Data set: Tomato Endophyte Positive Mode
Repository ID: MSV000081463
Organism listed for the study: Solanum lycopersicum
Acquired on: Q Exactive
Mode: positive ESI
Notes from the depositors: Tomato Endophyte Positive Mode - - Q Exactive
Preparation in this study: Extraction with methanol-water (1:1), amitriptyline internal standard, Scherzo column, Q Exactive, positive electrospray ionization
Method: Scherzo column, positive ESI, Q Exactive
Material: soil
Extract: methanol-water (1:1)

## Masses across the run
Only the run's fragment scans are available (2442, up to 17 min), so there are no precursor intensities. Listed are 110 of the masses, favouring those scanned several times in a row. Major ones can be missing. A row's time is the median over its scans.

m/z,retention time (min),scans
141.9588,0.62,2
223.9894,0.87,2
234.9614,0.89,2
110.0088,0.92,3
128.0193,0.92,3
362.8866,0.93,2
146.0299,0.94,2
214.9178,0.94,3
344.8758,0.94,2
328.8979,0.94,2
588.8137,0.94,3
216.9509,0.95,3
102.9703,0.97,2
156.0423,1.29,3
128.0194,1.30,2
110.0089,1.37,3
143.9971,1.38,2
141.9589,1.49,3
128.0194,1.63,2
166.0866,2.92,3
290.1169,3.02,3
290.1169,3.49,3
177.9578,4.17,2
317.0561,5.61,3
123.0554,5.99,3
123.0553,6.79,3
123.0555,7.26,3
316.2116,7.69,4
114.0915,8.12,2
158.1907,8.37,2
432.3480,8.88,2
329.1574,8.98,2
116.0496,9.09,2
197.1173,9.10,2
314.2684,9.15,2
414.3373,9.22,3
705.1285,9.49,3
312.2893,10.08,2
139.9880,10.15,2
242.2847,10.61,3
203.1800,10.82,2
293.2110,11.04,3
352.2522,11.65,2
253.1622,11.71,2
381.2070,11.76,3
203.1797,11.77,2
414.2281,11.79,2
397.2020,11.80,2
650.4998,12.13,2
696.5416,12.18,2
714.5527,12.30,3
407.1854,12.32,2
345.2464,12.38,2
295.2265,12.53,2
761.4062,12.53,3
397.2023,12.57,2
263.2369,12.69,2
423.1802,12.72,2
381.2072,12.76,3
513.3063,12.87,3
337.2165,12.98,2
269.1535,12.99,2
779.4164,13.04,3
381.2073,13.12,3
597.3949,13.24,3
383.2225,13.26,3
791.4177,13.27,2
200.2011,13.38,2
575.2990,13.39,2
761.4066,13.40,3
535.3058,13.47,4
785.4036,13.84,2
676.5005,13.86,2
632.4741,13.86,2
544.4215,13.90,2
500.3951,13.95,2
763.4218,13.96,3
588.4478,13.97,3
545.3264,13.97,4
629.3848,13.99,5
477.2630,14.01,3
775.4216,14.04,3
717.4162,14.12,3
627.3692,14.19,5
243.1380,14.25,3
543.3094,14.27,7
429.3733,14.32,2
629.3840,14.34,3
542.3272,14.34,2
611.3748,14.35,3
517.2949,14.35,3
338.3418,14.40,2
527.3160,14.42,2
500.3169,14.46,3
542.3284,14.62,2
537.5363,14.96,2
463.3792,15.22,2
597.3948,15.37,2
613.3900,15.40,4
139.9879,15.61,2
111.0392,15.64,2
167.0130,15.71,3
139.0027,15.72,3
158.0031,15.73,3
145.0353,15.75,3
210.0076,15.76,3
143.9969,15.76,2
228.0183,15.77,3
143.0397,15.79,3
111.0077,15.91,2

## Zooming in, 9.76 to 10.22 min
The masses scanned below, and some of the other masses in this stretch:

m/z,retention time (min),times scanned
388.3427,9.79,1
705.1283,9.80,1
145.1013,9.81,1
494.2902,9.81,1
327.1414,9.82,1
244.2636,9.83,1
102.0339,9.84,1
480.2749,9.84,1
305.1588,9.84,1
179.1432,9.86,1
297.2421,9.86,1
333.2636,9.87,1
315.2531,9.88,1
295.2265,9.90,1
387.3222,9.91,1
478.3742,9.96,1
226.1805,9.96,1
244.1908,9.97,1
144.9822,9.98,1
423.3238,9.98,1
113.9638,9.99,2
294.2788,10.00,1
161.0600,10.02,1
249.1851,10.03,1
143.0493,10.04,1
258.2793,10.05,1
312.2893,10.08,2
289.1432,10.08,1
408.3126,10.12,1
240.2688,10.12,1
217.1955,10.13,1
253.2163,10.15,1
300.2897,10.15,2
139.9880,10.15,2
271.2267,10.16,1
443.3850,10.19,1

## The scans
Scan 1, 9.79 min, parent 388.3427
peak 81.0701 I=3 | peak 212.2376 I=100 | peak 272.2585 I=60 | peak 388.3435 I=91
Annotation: Level 4: C22H46NO4+.
Annotated peaks:
  388.3435 C22H46NO4+ (precursor)
  272.2585 C16H34NO2+
  212.2376 C14H30N+

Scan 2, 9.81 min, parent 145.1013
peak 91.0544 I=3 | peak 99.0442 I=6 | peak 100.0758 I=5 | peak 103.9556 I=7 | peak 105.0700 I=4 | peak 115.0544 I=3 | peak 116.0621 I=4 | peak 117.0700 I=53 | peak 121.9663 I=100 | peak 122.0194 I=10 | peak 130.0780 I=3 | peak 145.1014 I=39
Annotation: Tentative composition C11H13+. May be an in-source fragment. Much of the strong signal is not assigned to this ion.

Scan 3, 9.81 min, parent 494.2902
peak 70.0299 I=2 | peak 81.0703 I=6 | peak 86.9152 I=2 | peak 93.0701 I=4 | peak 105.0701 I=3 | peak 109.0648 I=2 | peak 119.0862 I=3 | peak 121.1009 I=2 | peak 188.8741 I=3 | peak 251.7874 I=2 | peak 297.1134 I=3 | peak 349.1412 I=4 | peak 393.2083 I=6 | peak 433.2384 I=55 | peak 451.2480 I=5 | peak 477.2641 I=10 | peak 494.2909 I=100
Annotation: Precursor loses NH3 to 477.2641. Tentative formulas, best first: C30H40NO5+, score 0.87. If right, neutral C30H36O5, [M+NH4]+. Assuming C30H40NO5+: peaks explained: 477.2641 C30H37O5+, 451.2480 C28H35O5+, 433.2384 C28H33O4+, 393.2083 C25H29O4+, 297.1134 C18H17O4+, 121.1009 C9H13+, 119.0862 C9H11+, 109.0648 C7H9O+, 105.0701 C8H9+, 93.0701 C7H9+, 81.0703 C6H9+. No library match.

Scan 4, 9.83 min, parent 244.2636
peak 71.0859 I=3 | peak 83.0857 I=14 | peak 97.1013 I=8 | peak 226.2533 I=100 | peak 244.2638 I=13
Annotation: Tentatively the lipid SPB 15:0;O (C15H33NO, [M+H]+). (p = 0.59).
Annotated peaks:
  244.2638 C15H34NO+ (precursor)
  226.2533 C15H32N+
  97.1013 C7H13+
  83.0857 C6H11+

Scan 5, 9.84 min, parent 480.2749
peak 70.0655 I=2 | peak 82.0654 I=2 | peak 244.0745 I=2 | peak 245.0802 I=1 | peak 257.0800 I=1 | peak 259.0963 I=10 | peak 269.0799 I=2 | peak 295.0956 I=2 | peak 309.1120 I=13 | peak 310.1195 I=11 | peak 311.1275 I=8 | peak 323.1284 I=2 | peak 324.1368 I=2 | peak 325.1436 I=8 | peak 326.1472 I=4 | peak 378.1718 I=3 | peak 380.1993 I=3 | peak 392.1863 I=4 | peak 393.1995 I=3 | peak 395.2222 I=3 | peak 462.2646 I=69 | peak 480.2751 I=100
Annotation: Tentative composition C29H38NO5+. (p = 0.80).
Annotated peaks:
  480.2751 C29H38NO5+ (precursor)
  462.2646 C29H36NO4+
  395.2222 C25H31O4+
  392.1863 C24H26NO4+
  378.1718 C23H24NO4+
  325.1436 C20H21O4+
  311.1275 C19H19O4+
  310.1195 C19H18O4+•
  309.1120 C19H17O4+
  259.0963 C15H15O4+

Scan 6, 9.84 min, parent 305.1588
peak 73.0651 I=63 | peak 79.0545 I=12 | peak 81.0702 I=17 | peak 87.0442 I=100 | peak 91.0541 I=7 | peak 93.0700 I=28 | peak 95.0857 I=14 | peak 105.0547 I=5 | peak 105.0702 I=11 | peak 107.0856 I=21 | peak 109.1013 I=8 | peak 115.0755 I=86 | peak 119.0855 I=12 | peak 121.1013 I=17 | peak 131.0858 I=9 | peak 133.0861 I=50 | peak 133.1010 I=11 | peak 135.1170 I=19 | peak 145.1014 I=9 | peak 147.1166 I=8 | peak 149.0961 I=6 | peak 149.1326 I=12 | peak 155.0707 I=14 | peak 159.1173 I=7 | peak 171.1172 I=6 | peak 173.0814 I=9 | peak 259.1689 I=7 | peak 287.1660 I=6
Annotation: C14H25O7+; most likely C14H24O7 as [M+H]+. No structure assigned. This ion alone may not settle the call. (p = 0.77).
Annotated peaks:
  173.0814 C8H13O4+
  171.1172 C13H15+
  159.1173 C12H15+
  155.0707 C8H11O3+
  149.1326 C11H17+
  149.0961 C10H13O+
  147.1166 C11H15+
  145.1014 C11H13+
  135.1170 C10H15+
  133.1010 C10H13+
  133.0861 C6H13O3+
  131.0858 C10H11+
  121.1013 C9H13+
  119.0855 C9H11+
  115.0755 C6H11O2+
  109.1013 C8H13+
  107.0856 C8H11+
  105.0702 C8H9+
  105.0547 C4H9O3+
  95.0857 C7H11+
  93.0700 C7H9+
  91.0541 C7H7+
  87.0442 C4H7O2+
  81.0702 C6H9+
  79.0545 C6H7+
  73.0651 C4H9O+

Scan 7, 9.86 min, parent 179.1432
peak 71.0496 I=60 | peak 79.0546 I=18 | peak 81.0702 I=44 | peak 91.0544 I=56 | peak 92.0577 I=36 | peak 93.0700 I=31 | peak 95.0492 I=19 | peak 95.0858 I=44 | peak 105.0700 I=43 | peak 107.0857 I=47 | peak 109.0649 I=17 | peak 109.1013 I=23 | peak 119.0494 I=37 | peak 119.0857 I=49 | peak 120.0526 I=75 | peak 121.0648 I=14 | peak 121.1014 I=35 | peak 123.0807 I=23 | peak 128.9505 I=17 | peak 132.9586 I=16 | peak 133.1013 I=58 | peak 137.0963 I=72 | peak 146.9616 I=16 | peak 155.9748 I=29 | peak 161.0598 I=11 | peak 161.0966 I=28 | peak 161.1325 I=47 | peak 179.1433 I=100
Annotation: C12H19O+; most likely C12H18O as [M+H]+. No structure assigned. (p = 0.70).
Annotated peaks:
  179.1433 C12H19O+ (precursor)
  161.1325 C12H17+
  137.0963 C9H13O+
  133.1013 C10H13+
  123.0807 C8H11O+
  121.1014 C9H13+
  121.0648 C8H9O+
  119.0857 C9H11+
  109.1013 C8H13+
  109.0649 C7H9O+
  107.0857 C8H11+
  105.0700 C8H9+
  95.0858 C7H11+
  95.0492 C6H7O+
  93.0700 C7H9+
  91.0544 C7H7+
  81.0702 C6H9+
  79.0546 C6H7+
  71.0496 C4H7O+

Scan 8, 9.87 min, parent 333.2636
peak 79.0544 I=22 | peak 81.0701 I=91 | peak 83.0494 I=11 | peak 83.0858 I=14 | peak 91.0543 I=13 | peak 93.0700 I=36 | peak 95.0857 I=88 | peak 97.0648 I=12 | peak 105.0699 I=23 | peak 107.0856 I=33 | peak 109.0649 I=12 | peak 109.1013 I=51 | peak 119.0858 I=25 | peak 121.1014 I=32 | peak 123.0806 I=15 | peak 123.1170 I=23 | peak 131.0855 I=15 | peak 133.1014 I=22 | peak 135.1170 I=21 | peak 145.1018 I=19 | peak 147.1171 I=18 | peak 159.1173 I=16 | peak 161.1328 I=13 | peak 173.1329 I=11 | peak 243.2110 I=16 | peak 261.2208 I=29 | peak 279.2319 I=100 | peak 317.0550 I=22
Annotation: C18H37O5+; most likely C18H36O5 as [M+H]+. No structure assigned. (p = 0.94). Likely class: Fatty Acyls.
Structure candidates for C18H36O5 [M+H]+, most likely first:
  CCCCCC(O)C(O)CC(O)CCCCCCCCC(=O)O (in silico), p=0.05
  9,10,13-trihydroxystearic acid, CCCCCC(O)CCC(O)C(O)CCCCCCCC(=O)O, p=0.04
  9,12,13-trihydroxyoctadecanoic acid, CCCCCC(O)C(O)CCC(O)CCCCCCCC(=O)O (in silico), p=0.03
  none of these, p=0.88
Annotated peaks:
  279.2319 C18H31O2+
  261.2208 C18H29O+
  243.2110 C18H27+
  173.1329 C13H17+
  161.1328 C12H17+
  159.1173 C12H15+
  147.1171 C11H15+
  145.1018 C11H13+
  135.1170 C10H15+
  133.1014 C10H13+
  131.0855 C10H11+
  123.1170 C9H15+
  123.0806 C8H11O+
  121.1014 C9H13+
  119.0858 C9H11+
  109.1013 C8H13+
  109.0649 C7H9O+
  107.0856 C8H11+
  105.0699 C8H9+
  97.0648 C6H9O+
  95.0857 C7H11+
  93.0700 C7H9+
  91.0543 C7H7+
  83.0858 C6H11+
  83.0494 C5H7O+
  81.0701 C6H9+
  79.0544 C6H7+

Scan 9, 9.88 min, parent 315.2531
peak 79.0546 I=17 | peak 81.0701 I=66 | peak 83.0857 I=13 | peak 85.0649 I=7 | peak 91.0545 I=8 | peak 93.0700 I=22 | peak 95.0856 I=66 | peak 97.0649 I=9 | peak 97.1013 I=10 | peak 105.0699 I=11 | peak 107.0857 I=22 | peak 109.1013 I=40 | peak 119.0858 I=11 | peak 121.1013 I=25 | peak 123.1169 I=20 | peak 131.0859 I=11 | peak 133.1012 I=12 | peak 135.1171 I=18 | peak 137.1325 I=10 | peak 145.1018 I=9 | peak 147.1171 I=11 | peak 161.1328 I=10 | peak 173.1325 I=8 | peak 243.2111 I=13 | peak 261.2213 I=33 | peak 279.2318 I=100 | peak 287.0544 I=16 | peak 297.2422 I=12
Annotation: Appears at about the same time as scan 8, and together they fit one molecule, C18H36O5, as [M+H]+ there and [M+H-H2O]+ here. So this ion is probably C18H35O4+.
Structure candidates for C18H34O4 [M+H]+, most likely first:
  18-hydroxy-(9,10)-epoxy-octadecanoate, O=C(O)CCCCCCCC1OC1CCCCCCCCO, p=0.10
  none of these, p=0.90
Annotated peaks:
  297.2422 C18H33O3+
  279.2318 C18H31O2+
  261.2213 C18H29O+
  243.2111 C18H27+
  173.1325 C13H17+
  161.1328 C12H17+
  147.1171 C11H15+
  145.1018 C11H13+
  137.1325 C10H17+
  135.1171 C10H15+
  133.1012 C10H13+
  131.0859 C10H11+
  123.1169 C9H15+
  121.1013 C9H13+
  119.0858 C9H11+
  109.1013 C8H13+
  107.0857 C8H11+
  105.0699 C8H9+
  97.1013 C7H13+
  97.0649 C6H9O+
  95.0856 C7H11+
  93.0700 C7H9+
  91.0545 C7H7+
  85.0649 C5H9O+
  83.0857 C6H11+
  81.0701 C6H9+
  79.0546 C6H7+

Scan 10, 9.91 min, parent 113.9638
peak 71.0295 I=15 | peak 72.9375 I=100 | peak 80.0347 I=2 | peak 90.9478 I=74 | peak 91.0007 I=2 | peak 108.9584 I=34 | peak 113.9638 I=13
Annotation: Reads as iron adduct ion (FeC2H4NO+). (p = 0.97)

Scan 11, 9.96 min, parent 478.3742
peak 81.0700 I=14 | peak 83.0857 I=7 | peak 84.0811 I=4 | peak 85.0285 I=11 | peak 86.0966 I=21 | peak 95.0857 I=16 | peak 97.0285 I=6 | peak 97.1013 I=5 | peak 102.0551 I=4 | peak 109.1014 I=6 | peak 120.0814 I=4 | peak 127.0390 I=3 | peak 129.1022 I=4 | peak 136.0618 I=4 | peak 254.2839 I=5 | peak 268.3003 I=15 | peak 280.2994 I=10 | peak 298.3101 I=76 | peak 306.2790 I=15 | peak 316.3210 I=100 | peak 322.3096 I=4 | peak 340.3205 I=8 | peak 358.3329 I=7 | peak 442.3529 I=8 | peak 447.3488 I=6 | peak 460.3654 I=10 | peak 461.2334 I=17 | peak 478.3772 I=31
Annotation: Composition C25H52NO7+; not identified further. (p = 1.00).
Annotated peaks:
  478.3772 C25H52NO7+ (precursor)
  460.3654 C25H50NO6+
  442.3529 C25H48NO5+
  358.3329 C21H44NO3+
  340.3205 C21H42NO2+
  316.3210 C19H42NO2+
  298.3101 C19H40NO+
  280.2994 C19H38N+
  268.3003 C18H38N+
  254.2839 C17H36N+
  109.1014 C8H13+
  102.0551 C4H8NO2+
  97.1013 C7H13+
  97.0285 C5H5O2+
  95.0857 C7H11+
  86.0966 C5H12N+
  85.0285 C4H5O2+
  84.0811 C5H10N+
  83.0857 C6H11+
  81.0700 C6H9+

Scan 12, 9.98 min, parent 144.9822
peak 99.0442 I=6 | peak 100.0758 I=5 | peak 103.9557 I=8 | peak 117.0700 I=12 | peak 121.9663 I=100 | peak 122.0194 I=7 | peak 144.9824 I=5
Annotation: Likely inorganic or metal-containing ion. This scan alone may not settle the call. (p = 0.78)

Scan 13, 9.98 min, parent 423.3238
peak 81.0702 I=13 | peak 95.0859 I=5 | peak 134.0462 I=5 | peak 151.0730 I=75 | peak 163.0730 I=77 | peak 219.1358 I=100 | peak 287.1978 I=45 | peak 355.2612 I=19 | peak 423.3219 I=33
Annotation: Precursor loses C5H8 to 355.2612. By mass alone: 81.0702 C6H9+. No confident formula. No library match.

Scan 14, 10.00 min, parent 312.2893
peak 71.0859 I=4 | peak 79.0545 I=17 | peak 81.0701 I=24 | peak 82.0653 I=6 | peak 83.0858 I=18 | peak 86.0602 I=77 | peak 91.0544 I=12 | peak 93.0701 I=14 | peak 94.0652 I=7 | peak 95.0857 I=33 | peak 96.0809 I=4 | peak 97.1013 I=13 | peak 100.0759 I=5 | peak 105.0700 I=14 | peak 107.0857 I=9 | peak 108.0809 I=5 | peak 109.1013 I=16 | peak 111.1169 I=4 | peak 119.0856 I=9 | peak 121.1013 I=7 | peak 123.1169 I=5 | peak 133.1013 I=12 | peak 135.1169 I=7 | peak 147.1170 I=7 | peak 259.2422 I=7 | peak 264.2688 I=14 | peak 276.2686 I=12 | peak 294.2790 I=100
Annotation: Tentatively the lipid SPB 19:2;O2 (C19H37NO2, [M+H]+). (p = 0.86).
Annotated peaks:
  294.2790 C19H36NO+
  276.2686 C19H34N+
  264.2688 C18H34N+
  259.2422 C19H31+
  147.1170 C11H15+
  135.1169 C10H15+
  133.1013 C10H13+
  123.1169 C9H15+
  121.1013 C9H13+
  119.0856 C9H11+
  111.1169 C8H15+
  109.1013 C8H13+
  108.0809 C7H10N+
  107.0857 C8H11+
  105.0700 C8H9+
  100.0759 C5H10NO+
  97.1013 C7H13+
  95.0857 C7H11+
  94.0652 C6H8N+
  93.0701 C7H9+
  91.0544 C7H7+
  86.0602 C4H8NO+
  83.0858 C6H11+
  82.0653 C5H8N+
  81.0701 C6H9+
  79.0545 C6H7+
  71.0859 C5H11+

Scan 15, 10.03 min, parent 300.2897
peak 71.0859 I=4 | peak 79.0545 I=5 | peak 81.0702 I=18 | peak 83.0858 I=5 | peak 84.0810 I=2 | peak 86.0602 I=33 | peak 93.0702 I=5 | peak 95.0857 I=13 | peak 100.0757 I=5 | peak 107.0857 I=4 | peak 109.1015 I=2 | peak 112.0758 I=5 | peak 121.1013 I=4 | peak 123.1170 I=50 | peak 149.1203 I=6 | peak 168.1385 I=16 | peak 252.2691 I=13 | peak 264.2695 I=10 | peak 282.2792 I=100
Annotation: C18H38NO2+; most likely C18H37NO2 as [M+H]+. No structure assigned. (p = 1.00).
Annotated peaks:
  282.2792 C18H36NO+
  264.2695 C18H34N+
  252.2691 C17H34N+
  123.1170 C9H15+
  121.1013 C9H13+
  112.0758 C6H10NO+
  107.0857 C8H11+
  100.0757 C5H10NO+
  95.0857 C7H11+
  93.0702 C7H9+
  86.0602 C4H8NO+
  83.0858 C6H11+
  81.0702 C6H9+
  79.0545 C6H7+
  71.0859 C5H11+

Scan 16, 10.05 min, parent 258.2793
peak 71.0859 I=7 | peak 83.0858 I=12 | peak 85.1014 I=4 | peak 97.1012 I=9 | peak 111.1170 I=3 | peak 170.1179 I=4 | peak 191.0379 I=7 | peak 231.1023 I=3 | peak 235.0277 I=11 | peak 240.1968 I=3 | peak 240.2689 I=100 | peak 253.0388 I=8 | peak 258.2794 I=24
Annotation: C16H36NO+; most likely C16H35NO as [M+H]+. No structure assigned. (p = 0.95).
Structure candidates for C16H35NO [M+H]+, most likely first:
  1-aminohexadecan-2-ol, CCCCCCCCCCCCCCC(O)CN, p=0.30
  none of these, p=0.70
Annotated peaks:
  258.2794 C16H36NO+ (precursor)
  240.2689 C16H34N+
  97.1012 C7H13+
  83.0858 C6H11+
  71.0859 C5H11+

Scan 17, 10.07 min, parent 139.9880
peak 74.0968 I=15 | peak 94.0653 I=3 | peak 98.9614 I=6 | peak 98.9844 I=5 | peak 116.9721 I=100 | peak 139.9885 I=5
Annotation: Likely inorganic or metal-containing ion. (p = 0.80)

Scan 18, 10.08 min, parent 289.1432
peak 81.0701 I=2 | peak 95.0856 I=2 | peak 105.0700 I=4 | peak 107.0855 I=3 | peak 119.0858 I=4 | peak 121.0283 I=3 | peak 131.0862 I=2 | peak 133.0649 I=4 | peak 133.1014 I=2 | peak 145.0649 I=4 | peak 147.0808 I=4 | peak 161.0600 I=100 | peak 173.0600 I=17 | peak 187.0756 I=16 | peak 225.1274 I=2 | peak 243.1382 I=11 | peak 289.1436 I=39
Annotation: Composition C17H21O4+; not identified further. (p = 1.00). Likely class: Prenol lipids.
Annotated peaks:
  289.1436 C17H21O4+ (precursor)
  243.1382 C16H19O2+
  187.0756 C12H11O2+
  173.0600 C11H9O2+
  161.0600 C10H9O2+
  145.0649 C10H9O+
  105.0700 C8H9+

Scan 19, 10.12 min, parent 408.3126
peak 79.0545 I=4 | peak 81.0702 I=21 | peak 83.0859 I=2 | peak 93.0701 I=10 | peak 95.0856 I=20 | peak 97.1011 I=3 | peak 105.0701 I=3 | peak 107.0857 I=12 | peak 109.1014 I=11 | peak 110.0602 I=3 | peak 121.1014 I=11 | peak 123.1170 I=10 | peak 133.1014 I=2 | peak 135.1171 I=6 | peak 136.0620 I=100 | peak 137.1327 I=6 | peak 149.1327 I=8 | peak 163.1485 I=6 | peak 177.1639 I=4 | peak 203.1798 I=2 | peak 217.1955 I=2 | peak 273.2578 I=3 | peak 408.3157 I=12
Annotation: C25H38N5+; most likely C25H37N5 as [M+H]+. No structure assigned. (p = 0.87).
Structure candidates for C25H37N5 [M+H]+, most likely first:
  C=C1CCC2C(C)(C)CCCC2(C)C1CCC(C)=CCn1cnc2ncnc(N)c21 (in silico), p=0.07
  CC(C)=CCCC(C)=CCCC(C)=CCCC(C)=CCn1cnc2ncnc(N)c21, p=0.05
  CC(=CCn1cnc2ncnc(N)c21)CCC1(C)C(C)CCC2(C)C(C)=CCCC21 (in silico), p=0.04
  CC(=CCn1cnc2ncnc(N)c21)CCC1(C)C2=CCCC(C)(C)C2CCC1C (in silico), p=0.03
  none of these, p=0.81
Annotated peaks:
  408.3157 C25H38N5+ (precursor)
  163.1485 C12H19+
  149.1327 C11H17+
  137.1327 C10H17+
  136.0620 C5H6N5+
  135.1171 C10H15+
  123.1170 C9H15+
  121.1014 C9H13+
  109.1014 C8H13+
  107.0857 C8H11+
  95.0856 C7H11+
  93.0701 C7H9+
  81.0702 C6H9+

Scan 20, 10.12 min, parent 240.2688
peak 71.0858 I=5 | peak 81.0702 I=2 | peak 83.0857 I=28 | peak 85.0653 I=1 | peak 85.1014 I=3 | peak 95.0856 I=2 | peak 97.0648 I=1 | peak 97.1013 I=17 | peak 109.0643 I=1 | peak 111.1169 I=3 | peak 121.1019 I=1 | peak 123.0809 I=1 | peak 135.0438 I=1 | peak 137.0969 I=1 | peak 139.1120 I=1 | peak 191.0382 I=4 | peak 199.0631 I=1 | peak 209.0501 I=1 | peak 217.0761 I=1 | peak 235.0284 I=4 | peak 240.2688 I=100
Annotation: Elutes with scan 16, and together they fit one molecule, C16H35NO, as [M+H]+ there and [M+H-H2O]+ here. So this ion is probably C16H34N+.
Annotated peaks:
  240.2688 C16H34N+ (precursor)
  111.1169 C8H15+
  97.1013 C7H13+
  95.0856 C7H11+
  85.1014 C6H13+
  83.0857 C6H11+
  81.0702 C6H9+
  71.0858 C5H11+

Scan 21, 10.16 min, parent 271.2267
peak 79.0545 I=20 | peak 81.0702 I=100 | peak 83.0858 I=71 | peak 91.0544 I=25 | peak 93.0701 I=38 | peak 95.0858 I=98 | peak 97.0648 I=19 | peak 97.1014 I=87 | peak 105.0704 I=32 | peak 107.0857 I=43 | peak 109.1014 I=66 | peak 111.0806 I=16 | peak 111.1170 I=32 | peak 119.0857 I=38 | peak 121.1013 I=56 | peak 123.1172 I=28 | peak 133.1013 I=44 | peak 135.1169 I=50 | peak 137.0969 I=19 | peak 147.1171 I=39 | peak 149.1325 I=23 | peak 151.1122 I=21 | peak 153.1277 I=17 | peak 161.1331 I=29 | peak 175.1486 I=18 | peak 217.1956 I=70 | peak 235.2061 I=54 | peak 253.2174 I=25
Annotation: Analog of Nephrosteranic acid (CCCCCCCCCCCC1OC(=O)C(C)C1C(=O)O); mass difference -27.9949, -CO. That gives C16H30O3 ([M+H]+). The formula is firmer than the structure.
Annotated peaks:
  253.2174 C16H29O2+
  235.2061 C16H27O+
  217.1956 C16H25+
  175.1486 C13H19+
  149.1325 C11H17+
  147.1171 C11H15+
  137.0969 C9H13O+
  135.1169 C10H15+
  133.1013 C10H13+
  123.1172 C9H15+
  121.1013 C9H13+
  119.0857 C9H11+
  111.0806 C7H11O+
  109.1014 C8H13+
  107.0857 C8H11+
  105.0704 C8H9+
  97.1014 C7H13+
  97.0648 C6H9O+
  95.0858 C7H11+
  93.0701 C7H9+
  91.0544 C7H7+
  83.0858 C6H11+
  81.0702 C6H9+
  79.0545 C6H7+

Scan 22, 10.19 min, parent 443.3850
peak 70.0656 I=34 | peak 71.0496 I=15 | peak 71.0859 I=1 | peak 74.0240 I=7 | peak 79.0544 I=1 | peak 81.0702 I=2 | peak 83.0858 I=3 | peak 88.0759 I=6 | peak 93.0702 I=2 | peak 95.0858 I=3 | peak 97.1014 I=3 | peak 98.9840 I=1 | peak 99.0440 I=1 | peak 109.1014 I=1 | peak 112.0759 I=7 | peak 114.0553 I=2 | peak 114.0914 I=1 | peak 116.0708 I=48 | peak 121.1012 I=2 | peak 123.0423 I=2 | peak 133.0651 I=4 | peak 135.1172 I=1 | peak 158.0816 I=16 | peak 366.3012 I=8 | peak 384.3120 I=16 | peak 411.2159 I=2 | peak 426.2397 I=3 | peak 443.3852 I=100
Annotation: Precursor loses C3H9N to 384.3120. Tentative formulas, best first: C25H51N2O4+, score 0.56. If right, neutral C25H50N2O4, [M+H]+. Assuming C25H51N2O4+: peaks explained: 384.3120 C22H42NO4+, 366.3012 C22H40NO3+, 158.0816 C7H12NO3+, 133.0651 C9H9O+, 116.0708 C5H10NO2+, 112.0759 C6H10NO+, 97.1014 C7H13+, 95.0858 C7H11+, 88.0759 C4H10NO+, 83.0858 C6H11+, 81.0702 C6H9+, 74.0240 C2H4NO2+, 71.0496 C4H7O+, 70.0656 C4H8N+. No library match.

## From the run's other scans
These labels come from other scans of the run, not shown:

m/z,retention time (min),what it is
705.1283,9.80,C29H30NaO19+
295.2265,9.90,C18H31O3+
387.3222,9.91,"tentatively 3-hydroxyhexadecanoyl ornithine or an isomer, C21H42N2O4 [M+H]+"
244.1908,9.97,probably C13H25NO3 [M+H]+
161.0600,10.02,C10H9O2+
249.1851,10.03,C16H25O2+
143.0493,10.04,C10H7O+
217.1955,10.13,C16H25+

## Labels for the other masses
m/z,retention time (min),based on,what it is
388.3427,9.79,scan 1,C22H46NO4+
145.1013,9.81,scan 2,tentatively C11H13+ (the spectrum may be mixed)
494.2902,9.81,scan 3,unassigned
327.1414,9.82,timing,probably [M+Na]+ of the molecule that gives 305.1588 (C14H24O7)
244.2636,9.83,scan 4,"tentatively SPB 15:0;O, C15H33NO [M+H]+"
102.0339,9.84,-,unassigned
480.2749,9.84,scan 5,tentatively C29H38NO5+
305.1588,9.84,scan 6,probably C14H24O7 [M+H]+
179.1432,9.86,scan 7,probably C12H18O [M+H]+
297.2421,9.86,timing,probably [M+H-2H2O]+ of the molecule that gives 333.2636 (C18H36O5)
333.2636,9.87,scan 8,probably C18H36O5 [M+H]+
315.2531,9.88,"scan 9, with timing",probably [M+H-H2O]+ of the molecule that gives 333.2636 (C18H36O5)
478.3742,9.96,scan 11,C25H52NO7+
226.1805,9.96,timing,probably [M+H-H2O]+ of the molecule that gives 244.1908 (C13H25NO3)
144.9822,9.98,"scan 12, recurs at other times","probably an inorganic or metal-containing ion (perhaps background, or a peak's tail)"
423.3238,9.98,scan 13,unassigned
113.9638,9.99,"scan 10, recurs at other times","probably an iron adduct ion (perhaps background, or a peak's tail)"
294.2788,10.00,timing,probably [M+H-H2O]+ of the molecule that gives 312.2893 (tentatively SPB 19:2;O2)
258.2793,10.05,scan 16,probably C16H35NO [M+H]+
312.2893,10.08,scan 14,"tentatively SPB 19:2;O2, C19H37NO2 [M+H]+"
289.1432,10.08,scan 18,C17H21O4+
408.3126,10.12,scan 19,probably C25H37N5 [M+H]+
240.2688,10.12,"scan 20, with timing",probably [M+H-H2O]+ of the molecule that gives 258.2793 (C16H35NO)
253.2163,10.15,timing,probably [M+H-H2O]+ of the molecule that gives 271.2267 (C16H30O3)
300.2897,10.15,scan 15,probably C18H37NO2 [M+H]+
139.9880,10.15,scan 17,probably an inorganic or metal-containing ion
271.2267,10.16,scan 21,probably C16H30O3 [M+H]+
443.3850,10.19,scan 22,unassigned

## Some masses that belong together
- At 9.84 min, 2 masses probably come from one molecule, C14H24O7: 305.1588 [M+H]+ and 327.1414 [M+Na]+.
- At 9.87 min, 3 masses probably come from one molecule, C18H36O5: 333.2636 [M+H]+, 315.2531 [M+H-H2O]+ and 297.2421 [M+H-2H2O]+.
- At 9.97 min, 2 masses probably come from one molecule, C13H25NO3: 244.1908 [M+H]+ and 226.1805 [M+H-H2O]+.
- At 10.05 min, 2 masses probably come from one molecule, C16H35NO: 258.2793 [M+H]+ and 240.2688 [M+H-H2O]+.
- At 10.08 min, 2 masses probably come from one molecule, tentatively SPB 19:2;O2 (C19H37NO2): 312.2893 [M+H]+ and 294.2788 [M+H-H2O]+.
- At 10.16 min, 2 masses probably come from one molecule, C16H30O3: 271.2267 [M+H]+ and 253.2163 [M+H-H2O]+.